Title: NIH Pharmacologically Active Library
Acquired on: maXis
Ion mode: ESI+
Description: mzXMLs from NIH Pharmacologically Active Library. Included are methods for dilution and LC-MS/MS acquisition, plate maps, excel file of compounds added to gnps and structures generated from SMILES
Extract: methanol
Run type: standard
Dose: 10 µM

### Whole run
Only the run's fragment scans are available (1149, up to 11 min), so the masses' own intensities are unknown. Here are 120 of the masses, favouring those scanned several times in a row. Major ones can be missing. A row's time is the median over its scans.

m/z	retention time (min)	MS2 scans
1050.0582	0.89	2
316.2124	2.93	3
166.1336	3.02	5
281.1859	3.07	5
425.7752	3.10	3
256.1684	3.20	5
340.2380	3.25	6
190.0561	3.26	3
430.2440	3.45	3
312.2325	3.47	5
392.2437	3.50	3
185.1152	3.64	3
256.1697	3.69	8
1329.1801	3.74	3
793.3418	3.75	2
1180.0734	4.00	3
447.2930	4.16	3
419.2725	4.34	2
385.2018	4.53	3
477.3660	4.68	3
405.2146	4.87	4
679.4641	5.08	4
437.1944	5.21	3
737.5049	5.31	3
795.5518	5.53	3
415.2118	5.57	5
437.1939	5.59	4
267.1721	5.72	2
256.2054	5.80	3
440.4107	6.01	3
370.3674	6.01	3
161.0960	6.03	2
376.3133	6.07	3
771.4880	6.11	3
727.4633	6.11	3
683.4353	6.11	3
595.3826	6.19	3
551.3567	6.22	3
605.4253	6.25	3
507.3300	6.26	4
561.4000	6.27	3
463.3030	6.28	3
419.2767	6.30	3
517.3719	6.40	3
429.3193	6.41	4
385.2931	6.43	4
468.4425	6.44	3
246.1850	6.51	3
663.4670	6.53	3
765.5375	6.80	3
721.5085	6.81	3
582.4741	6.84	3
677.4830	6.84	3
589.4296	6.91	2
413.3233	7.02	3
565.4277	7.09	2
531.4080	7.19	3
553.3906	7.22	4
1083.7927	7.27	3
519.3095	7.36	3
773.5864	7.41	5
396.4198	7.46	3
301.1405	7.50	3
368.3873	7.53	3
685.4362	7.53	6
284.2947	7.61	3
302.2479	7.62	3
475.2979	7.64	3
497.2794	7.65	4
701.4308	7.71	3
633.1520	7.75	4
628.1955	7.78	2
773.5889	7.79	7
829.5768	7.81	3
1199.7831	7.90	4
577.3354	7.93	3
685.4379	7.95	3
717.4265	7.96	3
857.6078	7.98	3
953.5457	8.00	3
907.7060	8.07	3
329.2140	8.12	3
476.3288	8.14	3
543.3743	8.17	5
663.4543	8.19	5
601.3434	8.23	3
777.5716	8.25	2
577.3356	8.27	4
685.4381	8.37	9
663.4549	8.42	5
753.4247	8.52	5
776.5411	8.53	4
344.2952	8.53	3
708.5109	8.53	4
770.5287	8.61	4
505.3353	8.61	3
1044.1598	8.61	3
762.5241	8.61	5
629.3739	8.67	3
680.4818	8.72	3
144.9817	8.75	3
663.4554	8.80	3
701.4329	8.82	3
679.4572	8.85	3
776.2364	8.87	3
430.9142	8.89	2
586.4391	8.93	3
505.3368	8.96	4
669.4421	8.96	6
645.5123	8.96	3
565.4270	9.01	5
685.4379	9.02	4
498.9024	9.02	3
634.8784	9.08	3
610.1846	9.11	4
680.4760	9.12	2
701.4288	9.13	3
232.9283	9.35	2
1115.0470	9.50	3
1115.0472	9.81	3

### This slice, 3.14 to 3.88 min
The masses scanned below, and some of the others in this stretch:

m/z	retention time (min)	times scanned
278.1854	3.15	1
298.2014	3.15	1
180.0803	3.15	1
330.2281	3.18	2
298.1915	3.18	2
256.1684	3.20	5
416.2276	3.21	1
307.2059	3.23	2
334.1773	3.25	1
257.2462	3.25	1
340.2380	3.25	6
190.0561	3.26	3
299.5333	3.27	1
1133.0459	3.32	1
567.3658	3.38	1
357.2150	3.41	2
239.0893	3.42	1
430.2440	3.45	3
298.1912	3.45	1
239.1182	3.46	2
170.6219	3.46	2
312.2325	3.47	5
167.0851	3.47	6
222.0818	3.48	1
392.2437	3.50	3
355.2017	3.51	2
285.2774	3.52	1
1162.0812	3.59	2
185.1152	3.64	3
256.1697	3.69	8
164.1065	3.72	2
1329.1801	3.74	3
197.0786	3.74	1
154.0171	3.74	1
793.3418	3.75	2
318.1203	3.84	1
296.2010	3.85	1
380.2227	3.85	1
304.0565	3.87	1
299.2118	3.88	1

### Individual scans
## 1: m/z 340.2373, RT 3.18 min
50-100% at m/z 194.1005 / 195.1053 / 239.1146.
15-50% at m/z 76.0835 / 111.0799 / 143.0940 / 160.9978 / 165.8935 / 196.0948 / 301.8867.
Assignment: [M+H]+ of C21H29N3O, probably disopyramide, CC(C)N(CCC(C(N)=O)(c1ccccc1)c1ccccn1)C(C)C. Much of the strong signal is not assigned to this ion.

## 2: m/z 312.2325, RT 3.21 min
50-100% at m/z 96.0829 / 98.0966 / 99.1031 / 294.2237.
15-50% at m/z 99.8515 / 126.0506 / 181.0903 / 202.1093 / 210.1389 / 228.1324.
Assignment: Tentatively biperiden, OC(CCN1CCCCC1)(c1ccccc1)C1CC2C=CC1C2 (C21H29NO, [M+H]+). Much of the strong signal is not assigned to this ion.

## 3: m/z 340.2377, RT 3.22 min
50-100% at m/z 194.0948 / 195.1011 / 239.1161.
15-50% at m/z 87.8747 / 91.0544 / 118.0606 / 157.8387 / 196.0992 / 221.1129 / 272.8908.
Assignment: [M+H]+ of C21H29N3O, probably disopyramide, CC(C)N(CCC(C(N)=O)(c1ccccc1)c1ccccn1)C(C)C. Much of the strong signal is not assigned to this ion.

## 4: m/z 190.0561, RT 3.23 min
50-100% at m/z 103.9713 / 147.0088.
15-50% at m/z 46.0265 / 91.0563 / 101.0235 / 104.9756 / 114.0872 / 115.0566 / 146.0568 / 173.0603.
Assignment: Best ion formula, uncertain: C6H13N3PS+. Much of the strong signal is not assigned to this ion.

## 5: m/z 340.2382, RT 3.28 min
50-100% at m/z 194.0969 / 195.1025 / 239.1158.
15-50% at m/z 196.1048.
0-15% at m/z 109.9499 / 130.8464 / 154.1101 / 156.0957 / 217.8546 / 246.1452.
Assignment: Tentatively disopyramide, CC(C)N(CCC(C(N)=O)(c1ccccc1)c1ccccn1)C(C)C (C21H29N3O, [M+H]+). Class: Pyridines and derivatives.
Peak formulas, by exact mass: m/z 239.1158 C15H15N2O+ (loss of C6H15N); m/z 194.0969 C14H12N+ (loss of C7H18N2O)
Chance of each structure for C21H29N3O [M+H]+: disopyramide, CC(C)N(CCC(C(N)=O)(c1ccccc1)c1ccccn1)C(C)C, p=0.61; 4-(dipropylamino)-2-phenyl-2-pyridin-2-ylbutanamide, CCCN(CCC)CCC(C(N)=O)(c1ccccc1)c1ccccn1, p=0.10; other, p=0.29

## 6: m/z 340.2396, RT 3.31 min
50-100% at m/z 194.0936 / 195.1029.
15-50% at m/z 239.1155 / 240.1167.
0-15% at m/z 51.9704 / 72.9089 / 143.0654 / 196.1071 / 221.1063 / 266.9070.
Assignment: Tentatively disopyramide, CC(C)N(CCC(C(N)=O)(c1ccccc1)c1ccccn1)C(C)C (C21H29N3O, [M+H]+). Class: Pyridines and derivatives.
Peak formulas, by exact mass: m/z 239.1155 C15H15N2O+ (loss of C6H15N); m/z 194.0936 C14H12N+ (loss of C7H18N2O)
Chance of each structure for C21H29N3O [M+H]+: disopyramide, CC(C)N(CCC(C(N)=O)(c1ccccc1)c1ccccn1)C(C)C, p=0.61; 4-(dipropylamino)-2-phenyl-2-pyridin-2-ylbutanamide, CCCN(CCC)CCC(C(N)=O)(c1ccccc1)c1ccccn1, p=0.15; other, p=0.24

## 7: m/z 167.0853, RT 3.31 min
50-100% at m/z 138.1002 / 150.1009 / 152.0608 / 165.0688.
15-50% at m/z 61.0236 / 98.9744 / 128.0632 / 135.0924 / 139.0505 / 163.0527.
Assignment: Composition C13H11+; not identified further. May be an in-source fragment. Much of the strong signal is not assigned to this ion.

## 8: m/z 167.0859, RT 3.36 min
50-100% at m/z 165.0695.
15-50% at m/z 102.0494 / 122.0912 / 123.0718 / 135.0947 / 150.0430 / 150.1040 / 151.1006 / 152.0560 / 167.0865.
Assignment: Composition C13H11+; not identified further. A better scan would help confirm this. Much of the strong signal is not assigned to this ion.

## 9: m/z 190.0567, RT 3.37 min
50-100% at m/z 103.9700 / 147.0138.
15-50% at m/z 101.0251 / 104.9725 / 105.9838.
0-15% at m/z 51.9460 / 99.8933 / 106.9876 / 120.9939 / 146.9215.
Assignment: [M+H]+ of C6H12N3PS; probably thiotepa, S=P(N1CC1)(N1CC1)N1CC1 or a near isomer.
Peak formulas, by exact mass: m/z 147.0138 C4H8N2PS+ (loss of C2H5N); m/z 103.9700 C2H3NPS+ (loss of C4H10N2); m/z 101.0251 C3H6N2P+ (loss of C3H7NS)
Chance of each structure for C6H12N3PS [M+H]+: thiotepa, S=P(N1CC1)(N1CC1)N1CC1, p=0.43; N-bis(ethenylamino)phosphinothioylethenamine, C=CNP(=S)(NC=C)NC=C, p=0.13; N-[amino-[bis(ethenyl)amino]phosphinothioyl]ethenamine, C=CNP(N)(=S)N(C=C)C=C, p=0.07; other, p=0.37

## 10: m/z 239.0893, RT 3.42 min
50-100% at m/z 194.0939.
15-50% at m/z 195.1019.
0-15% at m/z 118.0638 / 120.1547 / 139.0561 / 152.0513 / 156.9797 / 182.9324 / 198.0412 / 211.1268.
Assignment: Best ion formula, uncertain: C12H15O5+. A better scan would help confirm this.
Peak formulas, by exact mass: m/z 195.1019 C11H15O3+ (loss of CO2)

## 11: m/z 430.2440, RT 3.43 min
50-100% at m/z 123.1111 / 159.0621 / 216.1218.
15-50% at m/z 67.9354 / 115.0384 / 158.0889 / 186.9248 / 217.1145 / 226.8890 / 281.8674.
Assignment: Composition C21H36NO8+; not identified further. A better scan would help confirm this. Much of the strong signal is not assigned to this ion.

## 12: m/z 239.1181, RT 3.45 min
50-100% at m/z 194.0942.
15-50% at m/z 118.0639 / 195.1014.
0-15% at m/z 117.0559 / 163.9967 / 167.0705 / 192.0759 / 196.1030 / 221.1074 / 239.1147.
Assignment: Best ion formula, uncertain: C15H15N2O+. May be an in-source fragment.
Peak formulas, by exact mass: m/z 239.1147 C15H15N2O+ precursor; m/z 221.1074 C15H13N2+ (loss of H2O); m/z 194.0942 C14H12N+ (loss of CH3NO); m/z 118.0639 C8H8N+ (loss of C7H7NO)

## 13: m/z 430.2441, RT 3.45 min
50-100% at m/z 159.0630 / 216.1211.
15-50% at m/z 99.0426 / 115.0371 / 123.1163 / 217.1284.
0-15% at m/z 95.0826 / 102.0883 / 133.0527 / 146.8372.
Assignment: [M+H]+ of C21H35NO8, probably COC(=O)CCC(=O)OCCN1C(C)(C)CC(OC(=O)CCC(=O)OC)CC1(C)C.
Peak formulas, by exact mass: m/z 216.1211 C10H18NO4+; m/z 159.0630 C7H11O4+ (piece *CCOC(=O)CCC(=O)OC); m/z 123.1163 C9H15+; m/z 115.0371 C5H7O3+ (piece *C(=O)CCC(=O)OC); m/z 99.0426 C5H7O2+
Chance of each structure for C21H35NO8 [M+H]+: COC(=O)CCC(=O)OCCN1C(C)(C)CC(OC(=O)CCC(=O)OC)CC1(C)C, p=0.74; other, p=0.26

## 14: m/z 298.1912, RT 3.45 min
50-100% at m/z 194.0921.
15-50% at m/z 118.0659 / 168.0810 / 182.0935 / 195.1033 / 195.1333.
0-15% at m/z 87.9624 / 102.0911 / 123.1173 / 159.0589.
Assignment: Best ion formula, uncertain: C18H24N3O+. Much of the strong signal is not assigned to this ion.

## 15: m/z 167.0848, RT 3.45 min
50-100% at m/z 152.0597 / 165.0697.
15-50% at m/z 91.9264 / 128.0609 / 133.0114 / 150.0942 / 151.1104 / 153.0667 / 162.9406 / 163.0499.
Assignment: Composition C13H11+; not identified further.

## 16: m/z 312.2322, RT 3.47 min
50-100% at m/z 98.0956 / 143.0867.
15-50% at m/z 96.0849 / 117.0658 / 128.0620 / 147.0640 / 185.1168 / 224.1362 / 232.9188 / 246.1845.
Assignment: Tentatively biperiden, OC(CCN1CCCCC1)(c1ccccc1)C1CC2C=CC1C2 (C21H29NO, [M+H]+). Much of the strong signal is not assigned to this ion.

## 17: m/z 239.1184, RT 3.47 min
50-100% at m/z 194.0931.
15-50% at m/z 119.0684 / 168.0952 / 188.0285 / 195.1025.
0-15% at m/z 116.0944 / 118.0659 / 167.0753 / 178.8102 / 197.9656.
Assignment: Best ion formula, uncertain: C15H15N2O+. Much of the strong signal is not assigned to this ion.

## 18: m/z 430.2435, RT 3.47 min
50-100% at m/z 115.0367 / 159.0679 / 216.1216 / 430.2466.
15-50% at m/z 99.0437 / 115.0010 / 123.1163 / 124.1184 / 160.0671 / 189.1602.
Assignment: [M+H]+ of C21H35NO8, probably COC(=O)CCC(=O)OCCN1C(C)(C)CC(OC(=O)CCC(=O)OC)CC1(C)C. A better scan would help confirm this.
Peak formulas, by exact mass: m/z 430.2466 C21H36NO8+ precursor; m/z 216.1216 C10H18NO4+; m/z 123.1163 C9H15+; m/z 115.0367 C5H7O3+ (piece *C(=O)CCC(=O)OC); m/z 115.0010 C4H3O4+; m/z 99.0437 C5H7O2+
Chance of each structure for C21H35NO8 [M+H]+: COC(=O)CCC(=O)OCCN1C(C)(C)CC(OC(=O)CCC(=O)OC)CC1(C)C, p=0.73; other, p=0.27

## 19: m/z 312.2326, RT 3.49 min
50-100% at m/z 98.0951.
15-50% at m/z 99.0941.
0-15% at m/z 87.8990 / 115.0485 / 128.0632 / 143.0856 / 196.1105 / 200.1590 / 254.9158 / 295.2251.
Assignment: Tentatively biperiden, OC(CCN1CCCCC1)(c1ccccc1)C1CC2C=CC1C2 (C21H29NO, [M+H]+).
Peak formulas, by exact mass: m/z 196.1105 C14H14N+ (loss of C7H16O); m/z 143.0856 C11H11+ (loss of C10H19NO); m/z 98.0951 C6H12N+
Chance of each structure for C21H29NO [M+H]+: biperiden, OC(CCN1CCCCC1)(c1ccccc1)C1CC2C=CC1C2, p=0.61; OC(CCN1CCCCC1)(c1ccccc1)C1C2CC3C(C2)C31, p=0.11; CC1(C(O)(C#CCN2CCCCC2)c2ccccc2)CCCC1, p=0.04; other, p=0.24

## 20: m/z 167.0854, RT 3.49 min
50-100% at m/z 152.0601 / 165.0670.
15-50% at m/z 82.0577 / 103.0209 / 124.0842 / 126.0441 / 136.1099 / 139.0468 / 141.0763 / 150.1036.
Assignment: Composition C13H11+; not identified further. Much of the strong signal is not assigned to this ion.

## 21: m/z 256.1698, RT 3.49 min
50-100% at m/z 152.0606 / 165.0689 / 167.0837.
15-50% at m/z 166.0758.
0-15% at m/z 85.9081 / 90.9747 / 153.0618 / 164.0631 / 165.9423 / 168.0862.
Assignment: Best ion formula, uncertain: C17H22NO+. A better scan would help confirm this.
Peak formulas, by exact mass: m/z 167.0837 C13H11+ (loss of C4H11NO)

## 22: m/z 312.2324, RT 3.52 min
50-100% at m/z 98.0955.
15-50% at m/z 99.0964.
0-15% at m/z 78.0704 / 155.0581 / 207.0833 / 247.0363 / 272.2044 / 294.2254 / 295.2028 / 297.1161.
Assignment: Tentatively biperiden, OC(CCN1CCCCC1)(c1ccccc1)C1CC2C=CC1C2 (C21H29NO, [M+H]+).

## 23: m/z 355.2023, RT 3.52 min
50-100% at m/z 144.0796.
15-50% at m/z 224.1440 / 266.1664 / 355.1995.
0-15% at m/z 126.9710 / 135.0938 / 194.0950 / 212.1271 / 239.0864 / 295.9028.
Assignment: Best ion formula, uncertain: C21H27N2O3+.
Peak formulas, by exact mass: m/z 224.1440 C16H18N+ (loss of C5H9NO3); m/z 212.1271 C11H18NO3+ (loss of C10H9N); m/z 194.0950 C14H12N+ (loss of C7H15NO3); m/z 144.0796 C10H10N+

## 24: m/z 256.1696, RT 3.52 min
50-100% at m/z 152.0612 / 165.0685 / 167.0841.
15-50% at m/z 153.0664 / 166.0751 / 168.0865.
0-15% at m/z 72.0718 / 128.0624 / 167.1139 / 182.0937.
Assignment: Best ion formula, uncertain: C17H22NO+. A better scan would help confirm this.
Peak formulas, by exact mass: m/z 167.0841 C13H11+ (loss of C4H11NO)

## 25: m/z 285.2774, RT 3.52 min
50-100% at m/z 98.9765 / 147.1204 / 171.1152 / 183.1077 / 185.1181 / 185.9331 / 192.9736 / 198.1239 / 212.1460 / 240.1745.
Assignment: Best ion formula, uncertain: C18H37O2+. A better scan would help confirm this. Much of the strong signal is not assigned to this ion.

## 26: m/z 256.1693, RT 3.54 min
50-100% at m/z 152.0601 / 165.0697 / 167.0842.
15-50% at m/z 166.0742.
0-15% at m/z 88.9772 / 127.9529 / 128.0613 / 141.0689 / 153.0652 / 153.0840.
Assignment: Best ion formula, uncertain: C17H22NO+. A better scan would help confirm this.
Peak formulas, by exact mass: m/z 167.0842 C13H11+ (loss of C4H11NO); m/z 141.0689 C11H9+ (loss of C6H13NO)

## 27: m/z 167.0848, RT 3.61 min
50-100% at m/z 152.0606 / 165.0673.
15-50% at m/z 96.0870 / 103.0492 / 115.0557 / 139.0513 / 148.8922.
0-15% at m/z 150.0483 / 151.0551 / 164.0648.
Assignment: Composition C13H11+; not identified further. Much of the strong signal is not assigned to this ion.

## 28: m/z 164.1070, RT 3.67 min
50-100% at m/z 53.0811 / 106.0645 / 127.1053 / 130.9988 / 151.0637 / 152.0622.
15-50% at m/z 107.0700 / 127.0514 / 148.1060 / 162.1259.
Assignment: Best ion formula, uncertain: C10H14NO+. May be an in-source fragment. Much of the strong signal is not assigned to this ion.

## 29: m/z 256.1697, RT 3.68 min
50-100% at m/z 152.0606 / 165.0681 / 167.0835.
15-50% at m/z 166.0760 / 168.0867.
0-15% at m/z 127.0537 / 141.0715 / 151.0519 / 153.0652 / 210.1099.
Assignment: Composition C17H22NO+; not identified further. Class: Benzene and substituted derivatives.
Peak formulas, by exact mass: m/z 167.0835 C13H11+ (loss of C4H11NO); m/z 127.0537 C10H7+ (loss of C7H15NO)

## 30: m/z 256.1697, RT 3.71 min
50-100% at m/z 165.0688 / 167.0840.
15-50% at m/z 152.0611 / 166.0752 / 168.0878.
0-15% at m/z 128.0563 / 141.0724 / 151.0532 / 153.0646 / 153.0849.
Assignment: Composition C17H22NO+; not identified further. Class: Benzene and substituted derivatives.
Peak formulas, by exact mass: m/z 167.0840 C13H11+ (loss of C4H11NO)

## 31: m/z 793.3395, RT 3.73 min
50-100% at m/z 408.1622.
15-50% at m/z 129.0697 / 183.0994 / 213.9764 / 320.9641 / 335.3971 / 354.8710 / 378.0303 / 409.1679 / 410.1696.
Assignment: [2M+Na]+ of C19H23N5O4; a weak lead is R-PIA, CC(Cc1ccccc1)Nc1ncnc2c1ncn2C1OC(CO)C(O)C1O or something close to it. This ion alone may not settle the call.
Peak formulas, by exact mass: m/z 129.0697 C10H9+

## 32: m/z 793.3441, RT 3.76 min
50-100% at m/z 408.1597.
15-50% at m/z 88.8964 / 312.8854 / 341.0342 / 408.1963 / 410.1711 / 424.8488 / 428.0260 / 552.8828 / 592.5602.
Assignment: Best ion formula, uncertain: C38H46N10NaO8+. This ion alone may not settle the call.

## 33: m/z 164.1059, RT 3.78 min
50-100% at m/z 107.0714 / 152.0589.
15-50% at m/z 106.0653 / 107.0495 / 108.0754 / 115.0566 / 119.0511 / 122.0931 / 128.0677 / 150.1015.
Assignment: Best ion formula, uncertain: C10H14NO+. A better scan would help confirm this. Much of the strong signal is not assigned to this ion.

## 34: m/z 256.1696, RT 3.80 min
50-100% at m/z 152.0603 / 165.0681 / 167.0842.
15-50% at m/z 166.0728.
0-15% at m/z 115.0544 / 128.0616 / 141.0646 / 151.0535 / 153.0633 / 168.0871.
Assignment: Best ion formula, uncertain: C17H22NO+. A better scan would help confirm this.
Peak formulas, by exact mass: m/z 167.0842 C13H11+ (loss of C4H11NO); m/z 115.0544 C9H7+ (loss of C8H15NO)

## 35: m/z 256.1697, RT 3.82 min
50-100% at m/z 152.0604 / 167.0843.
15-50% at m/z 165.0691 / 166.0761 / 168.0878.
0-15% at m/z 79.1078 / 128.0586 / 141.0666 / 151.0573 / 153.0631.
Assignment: Composition C17H22NO+; not identified further. Class: Benzene and substituted derivatives.
Peak formulas, by exact mass: m/z 167.0843 C13H11+ (loss of C4H11NO)

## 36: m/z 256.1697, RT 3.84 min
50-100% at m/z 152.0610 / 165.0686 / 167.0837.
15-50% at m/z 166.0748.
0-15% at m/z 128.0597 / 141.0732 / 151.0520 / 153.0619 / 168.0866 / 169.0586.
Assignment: Best ion formula, uncertain: C17H22NO+. A better scan would help confirm this.
Peak formulas, by exact mass: m/z 167.0837 C13H11+ (loss of C4H11NO)

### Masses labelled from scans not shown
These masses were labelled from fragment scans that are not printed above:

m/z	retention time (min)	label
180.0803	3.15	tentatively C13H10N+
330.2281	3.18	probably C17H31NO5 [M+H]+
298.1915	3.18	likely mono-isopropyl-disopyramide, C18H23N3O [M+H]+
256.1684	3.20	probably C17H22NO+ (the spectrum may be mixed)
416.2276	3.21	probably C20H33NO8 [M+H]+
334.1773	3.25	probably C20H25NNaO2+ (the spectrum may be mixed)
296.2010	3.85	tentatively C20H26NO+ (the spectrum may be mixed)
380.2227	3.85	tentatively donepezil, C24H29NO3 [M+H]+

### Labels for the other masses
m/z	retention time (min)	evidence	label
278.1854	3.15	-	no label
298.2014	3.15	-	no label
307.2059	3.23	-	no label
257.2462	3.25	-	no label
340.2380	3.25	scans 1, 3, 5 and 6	likely disopyramide, C21H29N3O [M+H]+ (the spectrum may be mixed)
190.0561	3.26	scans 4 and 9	likely thiotepa or an isomer, C6H12N3PS [M+H]+
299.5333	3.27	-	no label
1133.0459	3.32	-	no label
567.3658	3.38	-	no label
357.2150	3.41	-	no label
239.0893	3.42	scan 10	tentatively C12H15O5+
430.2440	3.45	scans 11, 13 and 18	likely COC(=O)CCC(=O)OCCN1C(C)(C)CC(OC(=O)CCC(=O)OC)CC1(C)C, C21H35NO8 [M+H]+, usually a lab contaminant
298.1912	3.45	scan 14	tentatively C18H24N3O+ (the spectrum may be mixed)
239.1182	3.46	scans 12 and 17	tentatively C15H15N2O+
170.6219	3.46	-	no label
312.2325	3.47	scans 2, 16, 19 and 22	tentatively biperiden, C21H29NO [M+H]+ (the spectrum may be mixed)
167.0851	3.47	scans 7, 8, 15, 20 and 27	probably C13H11+ (the spectrum may be mixed)
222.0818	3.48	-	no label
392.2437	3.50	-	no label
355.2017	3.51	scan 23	tentatively C21H27N2O3+
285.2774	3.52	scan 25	tentatively C18H37O2+ (the spectrum may be mixed)
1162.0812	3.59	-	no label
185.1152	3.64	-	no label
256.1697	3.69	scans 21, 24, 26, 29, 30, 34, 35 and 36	tentatively C17H22NO+
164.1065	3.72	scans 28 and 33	tentatively C10H14NO+ (the spectrum may be mixed)
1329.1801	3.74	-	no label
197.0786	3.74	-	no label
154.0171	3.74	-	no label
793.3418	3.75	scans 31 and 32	tentatively R-PIA or an isomer, C19H23N5O4 [2M+Na]+
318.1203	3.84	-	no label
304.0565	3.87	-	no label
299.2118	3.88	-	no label